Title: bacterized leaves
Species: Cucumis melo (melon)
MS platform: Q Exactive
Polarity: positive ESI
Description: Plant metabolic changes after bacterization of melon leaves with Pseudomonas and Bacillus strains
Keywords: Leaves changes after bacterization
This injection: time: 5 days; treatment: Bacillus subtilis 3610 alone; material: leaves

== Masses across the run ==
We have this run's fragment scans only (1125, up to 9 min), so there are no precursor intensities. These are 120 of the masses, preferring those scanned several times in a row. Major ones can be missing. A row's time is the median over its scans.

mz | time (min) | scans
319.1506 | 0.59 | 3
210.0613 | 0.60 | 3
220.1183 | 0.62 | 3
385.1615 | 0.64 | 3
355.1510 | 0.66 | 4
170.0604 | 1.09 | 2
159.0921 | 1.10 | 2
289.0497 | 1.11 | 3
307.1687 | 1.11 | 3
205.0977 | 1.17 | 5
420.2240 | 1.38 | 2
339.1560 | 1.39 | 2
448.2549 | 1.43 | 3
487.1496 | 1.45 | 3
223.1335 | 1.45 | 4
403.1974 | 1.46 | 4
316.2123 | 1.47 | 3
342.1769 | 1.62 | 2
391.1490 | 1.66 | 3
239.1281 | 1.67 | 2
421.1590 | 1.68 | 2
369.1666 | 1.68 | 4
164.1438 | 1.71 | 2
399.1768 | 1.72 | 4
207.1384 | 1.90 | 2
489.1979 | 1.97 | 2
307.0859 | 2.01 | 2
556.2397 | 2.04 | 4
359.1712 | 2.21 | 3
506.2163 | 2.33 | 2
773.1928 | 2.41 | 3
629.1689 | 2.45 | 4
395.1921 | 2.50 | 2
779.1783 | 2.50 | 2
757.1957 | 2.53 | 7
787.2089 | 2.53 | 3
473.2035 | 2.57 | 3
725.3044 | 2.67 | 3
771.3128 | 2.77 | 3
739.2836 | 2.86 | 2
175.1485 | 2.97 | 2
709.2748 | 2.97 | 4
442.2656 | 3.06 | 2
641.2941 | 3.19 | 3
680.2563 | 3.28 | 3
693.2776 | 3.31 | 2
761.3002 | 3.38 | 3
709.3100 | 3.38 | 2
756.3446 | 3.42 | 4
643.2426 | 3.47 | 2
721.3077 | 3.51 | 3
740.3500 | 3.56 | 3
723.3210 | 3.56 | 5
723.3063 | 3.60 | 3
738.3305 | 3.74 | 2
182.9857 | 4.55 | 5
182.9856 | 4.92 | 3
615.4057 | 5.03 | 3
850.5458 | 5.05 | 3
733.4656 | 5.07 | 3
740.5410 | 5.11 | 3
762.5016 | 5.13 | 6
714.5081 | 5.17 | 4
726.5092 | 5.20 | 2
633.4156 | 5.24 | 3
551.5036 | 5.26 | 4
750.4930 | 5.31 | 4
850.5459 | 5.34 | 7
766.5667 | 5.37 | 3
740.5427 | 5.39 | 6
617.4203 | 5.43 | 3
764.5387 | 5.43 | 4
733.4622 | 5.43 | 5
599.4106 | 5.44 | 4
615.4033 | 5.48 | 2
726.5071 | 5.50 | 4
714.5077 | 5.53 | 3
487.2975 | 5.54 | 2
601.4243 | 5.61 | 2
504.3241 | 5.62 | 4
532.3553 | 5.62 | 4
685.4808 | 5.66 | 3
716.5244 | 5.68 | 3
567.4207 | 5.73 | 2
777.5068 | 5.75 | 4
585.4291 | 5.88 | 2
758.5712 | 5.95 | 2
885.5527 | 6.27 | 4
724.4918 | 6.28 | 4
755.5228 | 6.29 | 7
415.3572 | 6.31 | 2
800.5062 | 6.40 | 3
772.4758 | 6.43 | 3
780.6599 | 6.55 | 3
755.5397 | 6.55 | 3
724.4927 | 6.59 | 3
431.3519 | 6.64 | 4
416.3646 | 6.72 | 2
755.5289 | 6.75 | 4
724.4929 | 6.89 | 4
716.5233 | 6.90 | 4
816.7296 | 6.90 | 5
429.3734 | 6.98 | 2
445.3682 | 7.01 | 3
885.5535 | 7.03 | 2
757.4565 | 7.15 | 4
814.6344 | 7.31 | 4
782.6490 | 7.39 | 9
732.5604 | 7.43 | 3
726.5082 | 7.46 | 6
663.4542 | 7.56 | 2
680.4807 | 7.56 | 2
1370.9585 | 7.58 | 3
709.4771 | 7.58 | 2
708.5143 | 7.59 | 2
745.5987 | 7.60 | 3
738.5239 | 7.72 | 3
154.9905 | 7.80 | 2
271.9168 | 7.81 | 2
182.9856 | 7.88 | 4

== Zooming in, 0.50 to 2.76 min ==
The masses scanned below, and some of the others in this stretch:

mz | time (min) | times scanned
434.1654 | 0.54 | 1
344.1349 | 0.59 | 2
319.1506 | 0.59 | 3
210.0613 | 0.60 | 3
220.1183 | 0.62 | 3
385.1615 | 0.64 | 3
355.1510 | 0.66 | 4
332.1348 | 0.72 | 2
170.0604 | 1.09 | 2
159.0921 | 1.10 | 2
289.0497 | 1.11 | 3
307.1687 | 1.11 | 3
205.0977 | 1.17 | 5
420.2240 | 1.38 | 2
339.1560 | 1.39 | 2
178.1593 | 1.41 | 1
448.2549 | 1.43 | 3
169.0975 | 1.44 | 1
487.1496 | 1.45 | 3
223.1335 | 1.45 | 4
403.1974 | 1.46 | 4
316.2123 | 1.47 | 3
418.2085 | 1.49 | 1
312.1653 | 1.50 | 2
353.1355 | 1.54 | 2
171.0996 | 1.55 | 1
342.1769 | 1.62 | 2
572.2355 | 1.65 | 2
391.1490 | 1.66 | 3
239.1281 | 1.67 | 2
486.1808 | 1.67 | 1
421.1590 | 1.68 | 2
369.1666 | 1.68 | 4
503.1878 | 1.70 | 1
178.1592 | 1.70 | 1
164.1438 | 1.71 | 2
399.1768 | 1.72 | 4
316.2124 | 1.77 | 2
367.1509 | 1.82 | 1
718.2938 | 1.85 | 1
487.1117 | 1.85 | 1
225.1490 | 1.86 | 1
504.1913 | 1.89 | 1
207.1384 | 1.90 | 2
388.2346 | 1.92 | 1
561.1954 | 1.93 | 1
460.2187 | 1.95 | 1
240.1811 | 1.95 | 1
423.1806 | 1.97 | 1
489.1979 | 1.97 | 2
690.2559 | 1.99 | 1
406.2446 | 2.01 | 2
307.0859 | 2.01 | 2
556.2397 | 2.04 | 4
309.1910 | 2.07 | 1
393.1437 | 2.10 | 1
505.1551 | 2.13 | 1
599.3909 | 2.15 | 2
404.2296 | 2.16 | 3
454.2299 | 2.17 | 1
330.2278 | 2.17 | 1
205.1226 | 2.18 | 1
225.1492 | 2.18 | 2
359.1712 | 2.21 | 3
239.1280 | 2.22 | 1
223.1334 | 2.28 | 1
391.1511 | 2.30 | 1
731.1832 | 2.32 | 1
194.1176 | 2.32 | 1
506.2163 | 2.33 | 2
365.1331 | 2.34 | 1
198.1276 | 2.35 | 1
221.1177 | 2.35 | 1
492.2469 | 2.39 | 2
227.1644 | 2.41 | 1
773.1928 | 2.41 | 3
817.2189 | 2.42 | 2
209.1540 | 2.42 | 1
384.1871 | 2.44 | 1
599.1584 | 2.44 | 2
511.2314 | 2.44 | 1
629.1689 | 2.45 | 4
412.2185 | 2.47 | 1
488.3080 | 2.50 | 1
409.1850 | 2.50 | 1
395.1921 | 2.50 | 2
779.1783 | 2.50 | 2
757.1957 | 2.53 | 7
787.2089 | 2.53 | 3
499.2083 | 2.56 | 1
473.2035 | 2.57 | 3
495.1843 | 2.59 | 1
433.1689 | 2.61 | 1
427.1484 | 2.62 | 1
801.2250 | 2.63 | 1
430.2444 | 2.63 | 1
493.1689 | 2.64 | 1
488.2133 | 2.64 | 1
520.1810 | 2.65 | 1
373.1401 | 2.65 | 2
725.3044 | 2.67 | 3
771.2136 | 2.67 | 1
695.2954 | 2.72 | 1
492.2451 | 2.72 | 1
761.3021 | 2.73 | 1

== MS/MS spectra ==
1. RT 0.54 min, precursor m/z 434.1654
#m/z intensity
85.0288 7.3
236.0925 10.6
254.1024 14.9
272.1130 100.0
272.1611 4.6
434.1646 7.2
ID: Best ion formula, uncertain: C18H28NO11+. (p = 0.90).
Peaks:
- 85.0288: C4H5O2+
- 236.0925: C12H14NO4+
- 254.1024: C12H16NO5+
- 272.1130: C12H18NO6+
- 434.1646: C18H28NO11+ precursor

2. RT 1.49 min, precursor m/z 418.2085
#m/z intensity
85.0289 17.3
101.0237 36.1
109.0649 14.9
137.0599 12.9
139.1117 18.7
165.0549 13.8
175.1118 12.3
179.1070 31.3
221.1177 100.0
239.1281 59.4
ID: Best ion formula, uncertain: C19H32NO9+. (p = 0.56).
Peaks:
- 85.0289: C4H5O2+
- 101.0237: C4H5O3+
- 109.0649: C7H9O+
- 137.0599: C8H9O2+
- 139.1117: C9H15O+
- 165.0549: C9H9O3+
- 175.1118: C12H15O+
- 179.1070: C11H15O2+
- 221.1177: C13H17O3+
- 239.1281: C13H19O4+

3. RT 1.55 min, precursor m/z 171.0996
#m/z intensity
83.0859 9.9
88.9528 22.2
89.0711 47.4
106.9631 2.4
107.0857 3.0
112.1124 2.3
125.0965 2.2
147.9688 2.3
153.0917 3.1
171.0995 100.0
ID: No annotation.

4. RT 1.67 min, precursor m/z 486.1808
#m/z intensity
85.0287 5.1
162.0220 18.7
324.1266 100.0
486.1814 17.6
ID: Candidate ion formulas, none certain: C22H32NO9S+, score 0.39. Neutral losses: C6H10O5 to 324.1266. Small ions: 85.0287 C4H5O2+.

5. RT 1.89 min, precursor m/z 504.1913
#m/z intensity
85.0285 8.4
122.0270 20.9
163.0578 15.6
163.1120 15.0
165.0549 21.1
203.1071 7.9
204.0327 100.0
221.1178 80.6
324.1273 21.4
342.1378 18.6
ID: Candidate ion formulas, none certain: C22H34NO10S+, score 0.22. Neutral losses: C6H10O5 to 342.1378, C6H12O6 to 324.1273. Small ions: 163.1120 C11H15O+, 85.0285 C4H5O2+.

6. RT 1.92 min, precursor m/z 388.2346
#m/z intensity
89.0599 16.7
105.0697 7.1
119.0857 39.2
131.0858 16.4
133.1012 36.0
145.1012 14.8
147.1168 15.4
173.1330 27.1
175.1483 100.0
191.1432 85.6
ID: Best ion formula, uncertain: C19H34NO7+. Another ion of the same compound would help confirm this. (p = 0.61).
Peaks:
- 89.0599: C4H9O2+
- 105.0697: C8H9+
- 119.0857: C9H11+
- 131.0858: C10H11+
- 133.1012: C10H13+
- 145.1012: C11H13+
- 147.1168: C11H15+
- 173.1330: C13H17+
- 175.1483: C13H19+
- 191.1432: C13H19O+

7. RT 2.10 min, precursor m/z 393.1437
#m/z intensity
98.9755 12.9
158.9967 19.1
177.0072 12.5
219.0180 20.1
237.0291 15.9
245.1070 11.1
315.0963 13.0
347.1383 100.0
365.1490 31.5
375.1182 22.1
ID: Neutral losses: CO to 365.1490, CH2O2 to 347.1383, C6H6 to 315.0963.

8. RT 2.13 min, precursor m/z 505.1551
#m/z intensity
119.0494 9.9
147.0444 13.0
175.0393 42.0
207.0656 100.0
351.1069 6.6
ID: Likely formula C21H28O14 ([M+H]+, ion C21H29O14+). (p = 0.98). Class: Fatty Acyls.
Peaks:
- 119.0494: C8H7O+
- 147.0444: C9H7O2+
- 175.0393: C10H7O3+
- 207.0656: C11H11O4+
- 351.1069: C17H19O8+
Structure candidates for C21H28O14 [M+H]+, most likely first:
- COc1cc(C=CC(=O)OCC2OC(OCC(O)C(O)C(=O)O)C(O)C(O)C2O)cc(OC)c1O (in silico) 0.21
- not listed 0.79

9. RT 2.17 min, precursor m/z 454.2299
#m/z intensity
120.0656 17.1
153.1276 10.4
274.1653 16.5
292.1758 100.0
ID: Composition C19H36NO11+; not identified further. (p = 0.93). Class: Fatty Acyls.
Peaks:
- 120.0656: C4H10NO3+
- 153.1276: C10H17O+
- 274.1653: C13H24NO5+
- 292.1758: C13H26NO6+

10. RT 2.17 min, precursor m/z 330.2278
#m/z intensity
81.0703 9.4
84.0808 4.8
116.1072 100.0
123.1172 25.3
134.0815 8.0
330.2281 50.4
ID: Likely formula C17H31NO5 ([M+H]+, ion C17H32NO5+). (p = 0.96). Class: Fatty Acyls.
Peaks:
- 81.0703: C6H9+
- 84.0808: C5H10N+
- 116.1072: C6H14NO+
- 123.1172: C9H15+
- 134.0815: C5H12NO3+
- 330.2281: C17H32NO5+ precursor
Structure candidates for C17H31NO5 [M+H]+, most likely first:
- COCCN1C(C)(C)CC(OC(=O)CCCC(=O)O)CC1(C)C (in silico) 0.09
- COCCN1C(C)(C)CC(OC(=O)CCC(=O)OC)CC1(C)C (in silico) 0.06
- not listed 0.85

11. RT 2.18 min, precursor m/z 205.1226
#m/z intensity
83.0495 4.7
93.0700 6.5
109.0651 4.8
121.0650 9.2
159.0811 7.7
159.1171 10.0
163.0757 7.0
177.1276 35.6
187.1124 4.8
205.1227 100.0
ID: Composition C13H17O2+; not identified further. May be an in-source fragment. (p = 1.00).
Peaks:
- 83.0495: C5H7O+
- 93.0700: C7H9+
- 109.0651: C7H9O+
- 121.0650: C8H9O+
- 159.0811: C11H11O+
- 159.1171: C12H15+
- 163.0757: C10H11O2+
- 177.1276: C12H17O+
- 187.1124: C13H15O+
- 205.1227: C13H17O2+ precursor

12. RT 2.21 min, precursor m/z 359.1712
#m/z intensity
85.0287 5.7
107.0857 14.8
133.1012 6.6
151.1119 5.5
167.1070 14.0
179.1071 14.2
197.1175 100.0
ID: Likely formula C17H26O8 ([M+H]+, ion C17H27O8+). (p = 0.99).
Peaks:
- 85.0287: C4H5O2+
- 107.0857: C8H11+
- 133.1012: C10H13+
- 151.1119: C10H15O+
- 167.1070: C10H15O2+
- 179.1071: C11H15O2+
- 197.1175: C11H17O3+

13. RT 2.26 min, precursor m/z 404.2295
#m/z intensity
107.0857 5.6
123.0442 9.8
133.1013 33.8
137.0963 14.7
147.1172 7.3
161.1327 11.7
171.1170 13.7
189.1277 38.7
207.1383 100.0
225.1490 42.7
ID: Likely formula C19H30O8 ([M+NH4]+, ion C19H34NO8+). (p = 0.91).
Peaks:
- 107.0857: C8H11+
- 123.0442: C7H7O2+
- 133.1013: C10H13+
- 137.0963: C9H13O+
- 147.1172: C11H15+
- 161.1327: C12H17+
- 171.1170: C13H15+
- 189.1277: C13H17O+
- 207.1383: C13H19O2+
- 225.1490: C13H21O3+

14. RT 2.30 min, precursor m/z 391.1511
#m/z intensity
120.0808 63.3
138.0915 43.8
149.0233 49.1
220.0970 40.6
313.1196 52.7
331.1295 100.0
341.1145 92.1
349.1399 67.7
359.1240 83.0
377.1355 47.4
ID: Likely formula C19H22N2O7 ([M+H]+, ion C19H23N2O7+). (p = 0.76).
Peaks:
- 120.0808: C8H10N+
- 138.0915: C8H12NO+
- 149.0233: C8H5O3+
- 220.0970: C12H14NO3+
- 313.1196: C17H17N2O4+
- 331.1295: C17H19N2O5+
- 341.1145: C18H17N2O5+
- 349.1399: C17H21N2O6+
- 359.1240: C18H19N2O6+
- 377.1355: C18H21N2O7+

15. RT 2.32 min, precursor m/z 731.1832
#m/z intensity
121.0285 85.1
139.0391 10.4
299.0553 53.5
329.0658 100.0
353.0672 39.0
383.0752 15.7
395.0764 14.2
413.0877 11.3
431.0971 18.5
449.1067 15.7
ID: Likely formula C34H34O18 ([M+H]+, ion C34H35O18+). (p = 1.00). Class: Flavonoids.
Peaks:
- 121.0285: C7H5O2+
- 139.0391: C7H7O3+
- 299.0553: C16H11O6+
- 329.0658: C17H13O7+
- 353.0672: C19H13O7+
- 383.0752: C20H15O8+
- 395.0764: C21H15O8+
- 413.0877: C21H17O9+
- 431.0971: C21H19O10+
- 449.1067: C21H21O11+

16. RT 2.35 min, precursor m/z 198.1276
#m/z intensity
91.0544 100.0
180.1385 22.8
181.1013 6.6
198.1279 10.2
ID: Composition C14H16N+; not identified further. (p = 1.00).
Peaks:
- 91.0544: C7H7+
- 181.1013: C14H13+
- 198.1279: C14H16N+ precursor

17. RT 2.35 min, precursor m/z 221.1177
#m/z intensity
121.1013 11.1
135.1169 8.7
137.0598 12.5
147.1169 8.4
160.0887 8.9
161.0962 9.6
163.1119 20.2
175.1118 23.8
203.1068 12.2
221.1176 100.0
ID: Likely formula C13H16O3 ([M+H]+, ion C13H17O3+). (p = 0.76).
Peaks:
- 121.1013: C9H13+
- 135.1169: C10H15+
- 137.0598: C8H9O2+
- 147.1169: C11H15+
- 160.0887: C11H12O+•
- 161.0962: C11H13O+
- 163.1119: C11H15O+
- 175.1118: C12H15O+
- 203.1068: C13H15O2+
- 221.1176: C13H17O3+ precursor

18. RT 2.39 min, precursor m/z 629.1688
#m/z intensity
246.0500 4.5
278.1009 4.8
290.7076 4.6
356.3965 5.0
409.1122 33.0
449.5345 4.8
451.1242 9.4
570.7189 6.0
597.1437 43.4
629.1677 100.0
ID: Best ion formula, uncertain: C25H34NaO17+. (p = 0.53).
Peaks:
- 246.0500: C11H11NaO5+•
- 451.1242: C21H23O11+
- 597.1437: C24H30NaO16+
- 629.1677: C25H34NaO17+ precursor

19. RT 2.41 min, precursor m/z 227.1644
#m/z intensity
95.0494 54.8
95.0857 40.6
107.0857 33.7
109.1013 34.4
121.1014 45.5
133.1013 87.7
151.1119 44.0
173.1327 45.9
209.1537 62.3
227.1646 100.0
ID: Composition C13H23O3+; not identified further. (p = 1.00).
Peaks:
- 95.0494: C6H7O+
- 95.0857: C7H11+
- 107.0857: C8H11+
- 109.1013: C8H13+
- 121.1014: C9H13+
- 133.1013: C10H13+
- 151.1119: C10H15O+
- 173.1327: C13H17+
- 209.1537: C13H21O2+
- 227.1646: C13H23O3+ precursor

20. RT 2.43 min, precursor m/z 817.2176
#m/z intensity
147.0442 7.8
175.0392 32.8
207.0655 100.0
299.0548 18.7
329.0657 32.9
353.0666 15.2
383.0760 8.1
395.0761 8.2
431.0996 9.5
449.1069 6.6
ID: [M+H]+ of C38H40O20; a weak lead is 7-O-(6-sinapoylglucosyl)isoorientin, COc1cc(C=CC(=O)OCC2OC(Oc3cc4oc(-c5ccc(O)c(O)c5)cc(=O)c4c(O)c3C3OC(CO)C(O)C(O)C3O)C(O)C(O)C2O)cc(OC)c1O or something close to it. (p = 0.53).
Peaks:
- 147.0442: C9H7O2+
- 175.0392: C10H7O3+
- 207.0655: C11H11O4+
- 299.0548: C16H11O6+
- 329.0657: C17H13O7+
- 353.0666: C19H13O7+
- 383.0760: C20H15O8+
- 395.0761: C21H15O8+
- 431.0996: C21H19O10+
- 449.1069: C21H21O11+
Structure candidates for C38H40O20 [M+H]+, most likely first:
- 7-O-(6-sinapoylglucosyl)isoorientin, COc1cc(C=CC(=O)OCC2OC(Oc3cc4oc(-c5ccc(O)c(O)c5)cc(=O)c4c(O)c3C3OC(CO)C(O)C(O)C3O)C(O)C(O)C2O)cc(OC)c1O 0.27
- not listed 0.73

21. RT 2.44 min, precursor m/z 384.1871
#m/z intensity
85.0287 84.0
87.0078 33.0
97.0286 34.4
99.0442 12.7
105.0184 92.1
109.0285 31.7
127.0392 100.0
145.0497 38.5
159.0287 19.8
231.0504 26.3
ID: Likely formula C15H26O10 ([M+NH4]+, ion C15H30NO10+). (p = 1.00). Class: Organooxygen compounds.
Peaks:
- 85.0287: C4H5O2+
- 87.0078: C3H3O3+
- 97.0286: C5H5O2+
- 99.0442: C5H7O2+
- 105.0184: C3H5O4+
- 109.0285: C6H5O2+
- 127.0392: C6H7O3+
- 145.0497: C6H9O4+
- 159.0287: C6H7O5+
Structure candidates for C15H26O10 [M+NH4]+, most likely first:
- CCCCOCCOC1OC(COC(=O)CC(=O)O)C(O)C(O)C1O (in silico) 0.19
- not listed 0.81

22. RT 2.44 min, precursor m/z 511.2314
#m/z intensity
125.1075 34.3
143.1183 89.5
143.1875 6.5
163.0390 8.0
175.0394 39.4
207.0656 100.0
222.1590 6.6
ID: Composition C24H35N2O10+; not identified further. (p = 0.94).
Peaks:
- 125.1075: C7H13N2+
- 143.1183: C7H15N2O+
- 163.0390: C9H7O3+
- 175.0394: C10H7O3+
- 207.0656: C11H11O4+

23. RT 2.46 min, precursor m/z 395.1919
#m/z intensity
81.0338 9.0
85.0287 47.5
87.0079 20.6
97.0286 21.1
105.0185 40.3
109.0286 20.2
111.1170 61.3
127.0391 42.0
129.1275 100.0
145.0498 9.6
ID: Likely formula C17H30O10 ([M+H]+, ion C17H31O10+). (p = 0.97). Class: Fatty Acyls.
Peaks:
- 81.0338: C5H5O+
- 85.0287: C4H5O2+
- 87.0079: C3H3O3+
- 97.0286: C5H5O2+
- 105.0185: C3H5O4+
- 109.0286: C6H5O2+
- 111.1170: C8H15+
- 127.0391: C6H7O3+
- 129.1275: C8H17O+
- 145.0498: C6H9O4+

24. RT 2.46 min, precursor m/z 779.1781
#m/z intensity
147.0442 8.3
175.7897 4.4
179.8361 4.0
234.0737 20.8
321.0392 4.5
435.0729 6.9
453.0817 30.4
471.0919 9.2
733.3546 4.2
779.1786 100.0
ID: [M+Na]+ of C36H36O18; a weak lead is Isovitexin 7-O-(6'''-caffeoyl)-glucopyranoside, O=C(C=Cc1ccc(O)c(O)c1)OCC1OC(Oc2cc3oc(-c4ccc(O)cc4)cc(=O)c3c(O)c2C2OC(CO)C(O)C(O)C2O)C(O)C(O)C1O or something close to it. (p = 0.51). Class: Flavonoids. A better scan would help confirm this.
Peaks:
- 147.0442: C9H7O2+
- 435.0729: C23H15O9+
- 779.1786: C36H36NaO18+ precursor
Structure candidates for C36H36O18 [M+Na]+, most likely first:
- Isovitexin 7-O-(6'''-caffeoyl)-glucopyranoside, O=C(C=Cc1ccc(O)c(O)c1)OCC1OC(Oc2cc3oc(-c4ccc(O)cc4)cc(=O)c3c(O)c2C2OC(CO)C(O)C(O)C2O)C(O)C(O)C1O 0.11
- O=C(C=Cc1ccc(O)c(O)c1)OCC1OC(OC2C(c3c(O)cc4oc(-c5ccc(O)cc5)cc(=O)c4c3O)OC(CO)C(O)C2O)C(O)C(O)C1O 0.05
- not listed 0.84

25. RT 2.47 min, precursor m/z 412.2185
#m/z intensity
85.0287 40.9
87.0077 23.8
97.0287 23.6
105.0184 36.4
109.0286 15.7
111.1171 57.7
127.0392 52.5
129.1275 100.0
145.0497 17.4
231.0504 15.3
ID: Appears at about the same time as scan 23, and the two masses fit one molecule, C17H30O10, as [M+H]+ there and [M+NH4]+ here. The ion is then C17H34NO10+.
Peaks:
- 85.0287: C4H5O2+
- 87.0077: C3H3O3+
- 97.0287: C5H5O2+
- 105.0184: C3H5O4+
- 109.0286: C6H5O2+
- 111.1171: C8H15+
- 127.0392: C6H7O3+
- 129.1275: C8H17O+
- 145.0497: C6H9O4+

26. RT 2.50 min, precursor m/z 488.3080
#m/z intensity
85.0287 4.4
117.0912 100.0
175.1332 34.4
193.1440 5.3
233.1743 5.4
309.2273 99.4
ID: Likely formula C21H42O11 ([M+NH4]+, ion C21H46NO11+). (p = 0.99).
Peaks:
- 85.0287: C4H5O2+
- 117.0912: C6H13O2+
- 175.1332: C9H19O3+
- 193.1440: C9H21O4+
- 233.1743: C12H25O4+
- 309.2273: C15H33O6+
Structure candidates for C21H42O11 [M+NH4]+, most likely first:
- CC(O)COC(C)COC(C)COC(C)COC(C)COC1OC(CO)C(O)C(O)C1O (in silico) 0.09
- CC(CO)OCC(C)OCC(C)OCC(C)OCC(C)OC1OC(CO)C(O)C(O)C1O (in silico) 0.09
- not listed 0.82

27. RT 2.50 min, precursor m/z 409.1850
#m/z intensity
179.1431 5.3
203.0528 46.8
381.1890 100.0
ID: Likely formula C19H30O8 ([M+Na]+, ion C19H30NaO8+). Another ion of the same compound would help confirm this. (p = 0.87).
Peaks:
- 179.1431: C12H19O+
- 203.0528: C6H12NaO6+
- 381.1890: C18H30NaO7+

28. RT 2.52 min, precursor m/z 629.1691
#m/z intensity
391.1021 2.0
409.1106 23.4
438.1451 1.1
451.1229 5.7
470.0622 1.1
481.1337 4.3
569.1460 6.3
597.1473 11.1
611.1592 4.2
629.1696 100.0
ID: Likely formula C25H34O17 ([M+Na]+, ion C25H34NaO17+). (p = 0.73).
Peaks:
- 409.1106: C17H22NaO10+
- 611.1592: C25H32NaO16+
- 629.1696: C25H34NaO17+ precursor

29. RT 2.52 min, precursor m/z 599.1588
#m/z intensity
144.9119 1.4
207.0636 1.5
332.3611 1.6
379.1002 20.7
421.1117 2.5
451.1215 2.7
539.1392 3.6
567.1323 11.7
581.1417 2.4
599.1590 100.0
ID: Likely formula C24H32O16 ([M+Na]+, ion C24H32NaO16+). (p = 0.87).
Peaks:
- 207.0636: C9H12NaO4+
- 379.1002: C16H20NaO9+
- 421.1117: C18H22NaO10+
- 451.1215: C19H24NaO11+
- 567.1323: C23H28NaO15+
- 599.1590: C24H32NaO16+ precursor

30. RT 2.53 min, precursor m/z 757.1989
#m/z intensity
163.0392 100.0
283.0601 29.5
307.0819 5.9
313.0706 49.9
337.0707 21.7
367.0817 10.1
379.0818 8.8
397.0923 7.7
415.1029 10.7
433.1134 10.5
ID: Appears at about the same time as scan 24, and the two masses fit one molecule, C36H36O18, as [M+Na]+ there and [M+H]+ here. From this scan alone: [M+H]+ of C36H36O18; a weak lead is O=C(C=Cc1ccc(O)c(O)c1)OCC1OC(OC2C(c3c(O)cc4oc(-c5ccc(O)cc5)cc(=O)c4c3O)OC(CO)C(O)C2O)C(O)C(O)C1O or something close to it. (p = 0.53). Class: Flavonoids.
Peaks:
- 163.0392: C9H7O3+
- 283.0601: C16H11O5+
- 307.0819: C15H15O7+
- 313.0706: C17H13O6+
- 337.0707: C19H13O6+
- 367.0817: C20H15O7+
- 379.0818: C21H15O7+
- 397.0923: C21H17O8+
- 415.1029: C21H19O9+
- 433.1134: C21H21O10+
Structure candidates for C36H36O18 [M+H]+, most likely first:
- O=C(C=Cc1ccc(O)c(O)c1)OCC1OC(OC2C(c3c(O)cc4oc(-c5ccc(O)cc5)cc(=O)c4c3O)OC(CO)C(O)C2O)C(O)C(O)C1O 0.23
- Isovitexin 7-O-(6'''-caffeoyl)-glucopyranoside, O=C(C=Cc1ccc(O)c(O)c1)OCC1OC(Oc2cc3oc(-c4ccc(O)cc4)cc(=O)c3c(O)c2C2OC(CO)C(O)C(O)C2O)C(O)C(O)C1O 0.08
- not listed 0.69

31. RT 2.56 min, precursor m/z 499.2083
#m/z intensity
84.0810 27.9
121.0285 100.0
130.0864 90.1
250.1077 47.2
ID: Composition C26H31N2O8+; not identified further. (p = 0.96).
Peaks:
- 84.0810: C5H10N+
- 121.0285: C7H5O2+
- 130.0864: C6H12NO2+
- 250.1077: C13H16NO4+
Structure candidates for C13H15NO4 [2M+H]+, most likely first:
- 1-(4-hydroxybenzoyl)piperidine-2-carboxylic acid, O=C(O)C1CCCCN1C(=O)c1ccc(O)cc1 0.23
- 1-[(4-hydroxybenzoyl)amino]cyclopentane-1-carboxylic acid, O=C(NC1(C(=O)O)CCCC1)c1ccc(O)cc1 0.08
- 1-(4-hydroxybenzoyl)-2-methylpyrrolidine-2-carboxylic acid, CC1(C(=O)O)CCCN1C(=O)c1ccc(O)cc1 0.03
- not listed 0.66

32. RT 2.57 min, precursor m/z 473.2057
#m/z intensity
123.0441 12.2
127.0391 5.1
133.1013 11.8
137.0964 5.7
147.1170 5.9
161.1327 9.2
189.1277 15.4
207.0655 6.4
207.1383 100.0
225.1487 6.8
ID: Candidate ion formulas, none certain: C26H30N2NaO5+, score 0.10. Small ions: 161.1327 C12H17+, 147.1170 C11H15+, 137.0964 C9H13O+, 133.1013 C10H13+, 127.0391 C6H7O3+, 123.0441 C7H7O2+.

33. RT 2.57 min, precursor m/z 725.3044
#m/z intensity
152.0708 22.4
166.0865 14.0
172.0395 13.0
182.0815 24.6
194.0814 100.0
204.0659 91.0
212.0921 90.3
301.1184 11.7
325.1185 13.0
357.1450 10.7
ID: Candidate ion formulas, none certain: C36H45N4O12+, score 0.10. Small ions: 152.0708 C8H10NO2+.

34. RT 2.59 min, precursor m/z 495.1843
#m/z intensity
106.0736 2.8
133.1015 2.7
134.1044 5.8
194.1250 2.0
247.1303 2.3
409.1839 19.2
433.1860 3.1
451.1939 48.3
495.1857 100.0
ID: Likely formula C22H32O11 ([M+Na]+, ion C22H32NaO11+). (p = 0.93).
Peaks:
- 133.1015: C10H13+
- 247.1303: C13H20NaO3+
- 409.1839: C19H30NaO8+
- 451.1939: C21H32NaO9+
- 495.1857: C22H32NaO11+ precursor

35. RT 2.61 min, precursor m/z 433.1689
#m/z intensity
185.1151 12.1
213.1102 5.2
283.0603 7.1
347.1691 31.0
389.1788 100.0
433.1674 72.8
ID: Likely formula C17H30O11 ([M+Na]+, ion C17H30NaO11+). (p = 0.97).
Peaks:
- 185.1151: C8H18NaO3+
- 213.1102: C9H18NaO4+
- 347.1691: C14H28NaO8+
- 389.1788: C16H30NaO9+
- 433.1674: C17H30NaO11+ precursor

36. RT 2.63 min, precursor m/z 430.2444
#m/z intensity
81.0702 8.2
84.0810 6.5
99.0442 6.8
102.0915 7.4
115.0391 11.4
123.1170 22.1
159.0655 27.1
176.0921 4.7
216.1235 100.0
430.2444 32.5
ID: Composition C21H36NO8+; not identified further. (p = 0.99). Class: Carboxylic acids and derivatives.
Peaks:
- 81.0702: C6H9+
- 84.0810: C5H10N+
- 99.0442: C5H7O2+
- 102.0915: C5H12NO+
- 115.0391: C5H7O3+
- 123.1170: C9H15+
- 159.0655: C7H11O4+
- 176.0921: C7H14NO4+
- 216.1235: C10H18NO4+
- 430.2444: C21H36NO8+ precursor

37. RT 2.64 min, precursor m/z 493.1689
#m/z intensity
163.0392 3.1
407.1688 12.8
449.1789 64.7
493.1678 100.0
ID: Composition C22H30NaO11+; not identified further. (p = 0.98).
Peaks:
- 163.0392: C9H7O3+
- 407.1688: C19H28NaO8+
- 449.1789: C21H30NaO9+
- 493.1678: C22H30NaO11+ precursor

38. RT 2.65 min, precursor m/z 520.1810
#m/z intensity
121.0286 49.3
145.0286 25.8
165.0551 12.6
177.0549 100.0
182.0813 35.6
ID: Likely formula C25H29NO11 ([M+H]+, ion C25H30NO11+). (p = 0.98). Class: Cinnamic acids and derivatives.
Peaks:
- 121.0286: C7H5O2+
- 145.0286: C9H5O2+
- 165.0551: C9H9O3+
- 177.0549: C10H9O3+
- 182.0813: C9H12NO3+

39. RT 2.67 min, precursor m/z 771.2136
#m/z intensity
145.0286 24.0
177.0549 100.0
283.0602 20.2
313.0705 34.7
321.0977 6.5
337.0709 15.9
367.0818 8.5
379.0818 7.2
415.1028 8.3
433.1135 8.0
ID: Composition C37H39O18+; not identified further. (p = 1.00). Class: Flavonoids.
Peaks:
- 145.0286: C9H5O2+
- 177.0549: C10H9O3+
- 283.0602: C16H11O5+
- 313.0705: C17H13O6+
- 321.0977: C16H17O7+
- 337.0709: C19H13O6+
- 367.0818: C20H15O7+
- 379.0818: C21H15O7+
- 415.1028: C21H19O9+
- 433.1135: C21H21O10+

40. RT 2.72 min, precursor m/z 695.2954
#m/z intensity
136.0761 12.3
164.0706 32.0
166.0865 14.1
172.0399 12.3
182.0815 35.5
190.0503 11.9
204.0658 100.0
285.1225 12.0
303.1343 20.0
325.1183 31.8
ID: Likely formula C35H42N4O11 ([M+H]+, ion C35H43N4O11+). (p = 0.87).
Peaks:
- 136.0761: C8H10NO+
- 164.0706: C9H10NO2+
- 166.0865: C9H12NO2+
- 172.0399: C10H6NO2+
- 182.0815: C9H12NO3+
- 190.0503: C10H8NO3+
- 204.0658: C11H10NO3+
- 303.1343: C16H19N2O4+
- 325.1183: C18H17N2O4+

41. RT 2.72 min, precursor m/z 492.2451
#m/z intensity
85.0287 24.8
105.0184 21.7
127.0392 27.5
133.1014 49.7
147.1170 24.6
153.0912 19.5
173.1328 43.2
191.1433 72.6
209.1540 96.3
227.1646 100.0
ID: Likely formula C22H34O11 ([M+NH4]+, ion C22H38NO11+). (p = 0.99).
Peaks:
- 85.0287: C4H5O2+
- 105.0184: C3H5O4+
- 127.0392: C6H7O3+
- 133.1014: C10H13+
- 147.1170: C11H15+
- 153.0912: C9H13O2+
- 173.1328: C13H17+
- 191.1433: C13H19O+
- 209.1540: C13H21O2+
- 227.1646: C13H23O3+

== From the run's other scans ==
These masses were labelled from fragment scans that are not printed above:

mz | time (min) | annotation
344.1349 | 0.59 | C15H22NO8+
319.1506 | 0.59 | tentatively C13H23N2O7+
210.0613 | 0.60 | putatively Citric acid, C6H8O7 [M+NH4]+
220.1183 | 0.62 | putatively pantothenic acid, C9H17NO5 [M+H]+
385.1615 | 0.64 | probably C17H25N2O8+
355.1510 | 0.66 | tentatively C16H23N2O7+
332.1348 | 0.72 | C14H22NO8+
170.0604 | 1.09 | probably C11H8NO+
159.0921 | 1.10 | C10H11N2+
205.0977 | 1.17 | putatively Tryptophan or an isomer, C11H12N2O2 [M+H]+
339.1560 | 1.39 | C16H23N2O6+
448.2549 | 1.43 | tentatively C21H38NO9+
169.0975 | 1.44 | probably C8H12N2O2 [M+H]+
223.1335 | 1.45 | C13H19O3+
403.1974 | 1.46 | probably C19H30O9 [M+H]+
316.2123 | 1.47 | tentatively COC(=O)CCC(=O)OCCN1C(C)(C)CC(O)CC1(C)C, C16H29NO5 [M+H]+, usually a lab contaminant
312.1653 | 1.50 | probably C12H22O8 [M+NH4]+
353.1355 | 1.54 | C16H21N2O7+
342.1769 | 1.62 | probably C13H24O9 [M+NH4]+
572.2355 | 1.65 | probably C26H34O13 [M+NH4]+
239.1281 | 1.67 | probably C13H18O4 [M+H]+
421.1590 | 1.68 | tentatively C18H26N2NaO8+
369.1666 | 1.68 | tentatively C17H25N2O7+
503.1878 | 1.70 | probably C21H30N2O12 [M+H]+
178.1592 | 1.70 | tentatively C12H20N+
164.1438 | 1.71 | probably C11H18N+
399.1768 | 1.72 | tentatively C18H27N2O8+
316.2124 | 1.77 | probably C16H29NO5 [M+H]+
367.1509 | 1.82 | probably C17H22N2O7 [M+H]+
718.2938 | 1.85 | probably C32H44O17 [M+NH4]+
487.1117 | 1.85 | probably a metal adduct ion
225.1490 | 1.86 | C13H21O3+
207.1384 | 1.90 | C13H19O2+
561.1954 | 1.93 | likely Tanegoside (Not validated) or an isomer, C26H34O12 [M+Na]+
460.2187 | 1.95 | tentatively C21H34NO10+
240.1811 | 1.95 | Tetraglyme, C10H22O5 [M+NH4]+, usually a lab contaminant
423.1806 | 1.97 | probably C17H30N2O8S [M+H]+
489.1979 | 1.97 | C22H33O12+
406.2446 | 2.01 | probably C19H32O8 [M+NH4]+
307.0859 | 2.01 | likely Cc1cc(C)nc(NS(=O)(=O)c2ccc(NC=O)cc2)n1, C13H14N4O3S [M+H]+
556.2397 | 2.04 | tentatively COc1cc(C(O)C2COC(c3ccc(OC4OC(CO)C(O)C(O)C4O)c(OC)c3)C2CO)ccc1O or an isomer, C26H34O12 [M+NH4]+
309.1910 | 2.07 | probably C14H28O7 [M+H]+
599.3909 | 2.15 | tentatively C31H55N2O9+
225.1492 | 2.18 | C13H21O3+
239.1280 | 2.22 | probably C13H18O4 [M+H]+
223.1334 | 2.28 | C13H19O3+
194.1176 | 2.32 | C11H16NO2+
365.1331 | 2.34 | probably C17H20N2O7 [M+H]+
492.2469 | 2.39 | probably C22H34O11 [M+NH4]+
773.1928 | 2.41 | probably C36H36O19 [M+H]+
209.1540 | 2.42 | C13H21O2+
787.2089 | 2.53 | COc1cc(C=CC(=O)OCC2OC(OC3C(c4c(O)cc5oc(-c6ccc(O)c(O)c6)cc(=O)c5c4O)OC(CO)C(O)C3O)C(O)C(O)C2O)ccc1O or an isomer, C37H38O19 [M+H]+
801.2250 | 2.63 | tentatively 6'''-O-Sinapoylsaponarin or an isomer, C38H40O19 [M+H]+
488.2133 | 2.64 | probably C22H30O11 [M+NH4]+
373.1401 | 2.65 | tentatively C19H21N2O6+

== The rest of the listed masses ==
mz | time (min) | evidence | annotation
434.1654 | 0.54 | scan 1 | tentatively C18H28NO11+
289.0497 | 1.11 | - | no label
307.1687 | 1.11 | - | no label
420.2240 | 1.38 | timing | probably [M+NH4]+ of the molecule that gives 403.1974 (C19H30O9)
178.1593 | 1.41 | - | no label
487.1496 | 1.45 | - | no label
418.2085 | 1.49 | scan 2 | tentatively C19H32NO9+
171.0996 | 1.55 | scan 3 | no label
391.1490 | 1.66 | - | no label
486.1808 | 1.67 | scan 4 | no label
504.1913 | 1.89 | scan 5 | no label
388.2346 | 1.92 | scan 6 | tentatively C19H34NO7+
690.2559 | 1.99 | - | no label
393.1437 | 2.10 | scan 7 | no label
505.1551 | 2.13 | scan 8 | probably C21H28O14 [M+H]+
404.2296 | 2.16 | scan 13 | probably C19H30O8 [M+NH4]+
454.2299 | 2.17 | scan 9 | C19H36NO11+
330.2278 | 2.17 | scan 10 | probably C17H31NO5 [M+H]+
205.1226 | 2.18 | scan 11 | C13H17O2+
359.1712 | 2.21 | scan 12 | probably C17H26O8 [M+H]+
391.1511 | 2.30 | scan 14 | probably C19H22N2O7 [M+H]+
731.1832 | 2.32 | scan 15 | probably C34H34O18 [M+H]+
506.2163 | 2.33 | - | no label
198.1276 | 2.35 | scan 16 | C14H16N+
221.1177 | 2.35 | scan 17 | probably C13H16O3 [M+H]+
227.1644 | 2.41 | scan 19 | C13H23O3+
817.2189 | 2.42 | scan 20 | tentatively 7-O-(6-sinapoylglucosyl)isoorientin or an isomer, C38H40O20 [M+H]+
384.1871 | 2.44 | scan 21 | probably C15H26O10 [M+NH4]+
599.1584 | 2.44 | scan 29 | probably C24H32O16 [M+Na]+
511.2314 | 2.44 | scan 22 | C24H35N2O10+
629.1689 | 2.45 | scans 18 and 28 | probably C25H34O17 [M+Na]+
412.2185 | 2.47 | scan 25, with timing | probably [M+NH4]+ of the molecule that gives 395.1921 (C17H30O10)
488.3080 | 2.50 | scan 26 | probably C21H42O11 [M+NH4]+
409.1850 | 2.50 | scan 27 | probably C19H30O8 [M+Na]+
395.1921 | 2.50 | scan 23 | probably C17H30O10 [M+H]+
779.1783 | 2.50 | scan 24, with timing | tentatively Isovitexin 7-O-(6'''-caffeoyl)-glucopyranoside or an isomer, C36H36O18 [M+Na]+, though it may just be [M+Na]+ of the molecule that gives 757.1957 (C36H36O18)
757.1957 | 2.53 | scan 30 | tentatively O=C(C=Cc1ccc(O)c(O)c1)OCC1OC(OC2C(c3c(O)cc4oc(-c5ccc(O)cc5)cc(=O)c4c3O)OC(CO)C(O)C2O)C(O)C(O)C1O or an isomer, C36H36O18 [M+H]+
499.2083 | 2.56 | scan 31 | C26H31N2O8+
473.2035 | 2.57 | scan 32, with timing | probably [M+H]+ of the molecule that gives 495.1843 (C22H32O11)
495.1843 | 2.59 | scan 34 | probably C22H32O11 [M+Na]+
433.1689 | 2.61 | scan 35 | probably C17H30O11 [M+Na]+
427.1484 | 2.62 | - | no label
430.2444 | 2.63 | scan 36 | C21H36NO8+
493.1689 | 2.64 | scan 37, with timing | probably [M+Na]+ of the molecule that gives 488.2133 (C22H30O11)
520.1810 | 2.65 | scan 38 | probably C25H29NO11 [M+H]+
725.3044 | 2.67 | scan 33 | no label
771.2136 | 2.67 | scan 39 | C37H39O18+
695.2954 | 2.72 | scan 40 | probably C35H42N4O11 [M+H]+
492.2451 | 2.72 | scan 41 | probably C22H34O11 [M+NH4]+
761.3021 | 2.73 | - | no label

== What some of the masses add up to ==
- At 1.46 min, 2 masses probably come from one molecule, C19H30O9: 403.1974 [M+H]+ and 420.2240 [M+NH4]+.
- At 2.50 min, 2 masses probably come from one molecule, C17H30O10: 395.1921 [M+H]+ and 412.2185 [M+NH4]+.
- At 2.59 min, 2 masses probably come from one molecule, C22H32O11: 495.1843 [M+Na]+ and 473.2035 [M+H]+.
- At 2.64 min, 2 masses probably come from one molecule, C22H30O11: 488.2133 [M+NH4]+ and 493.1689 [M+Na]+.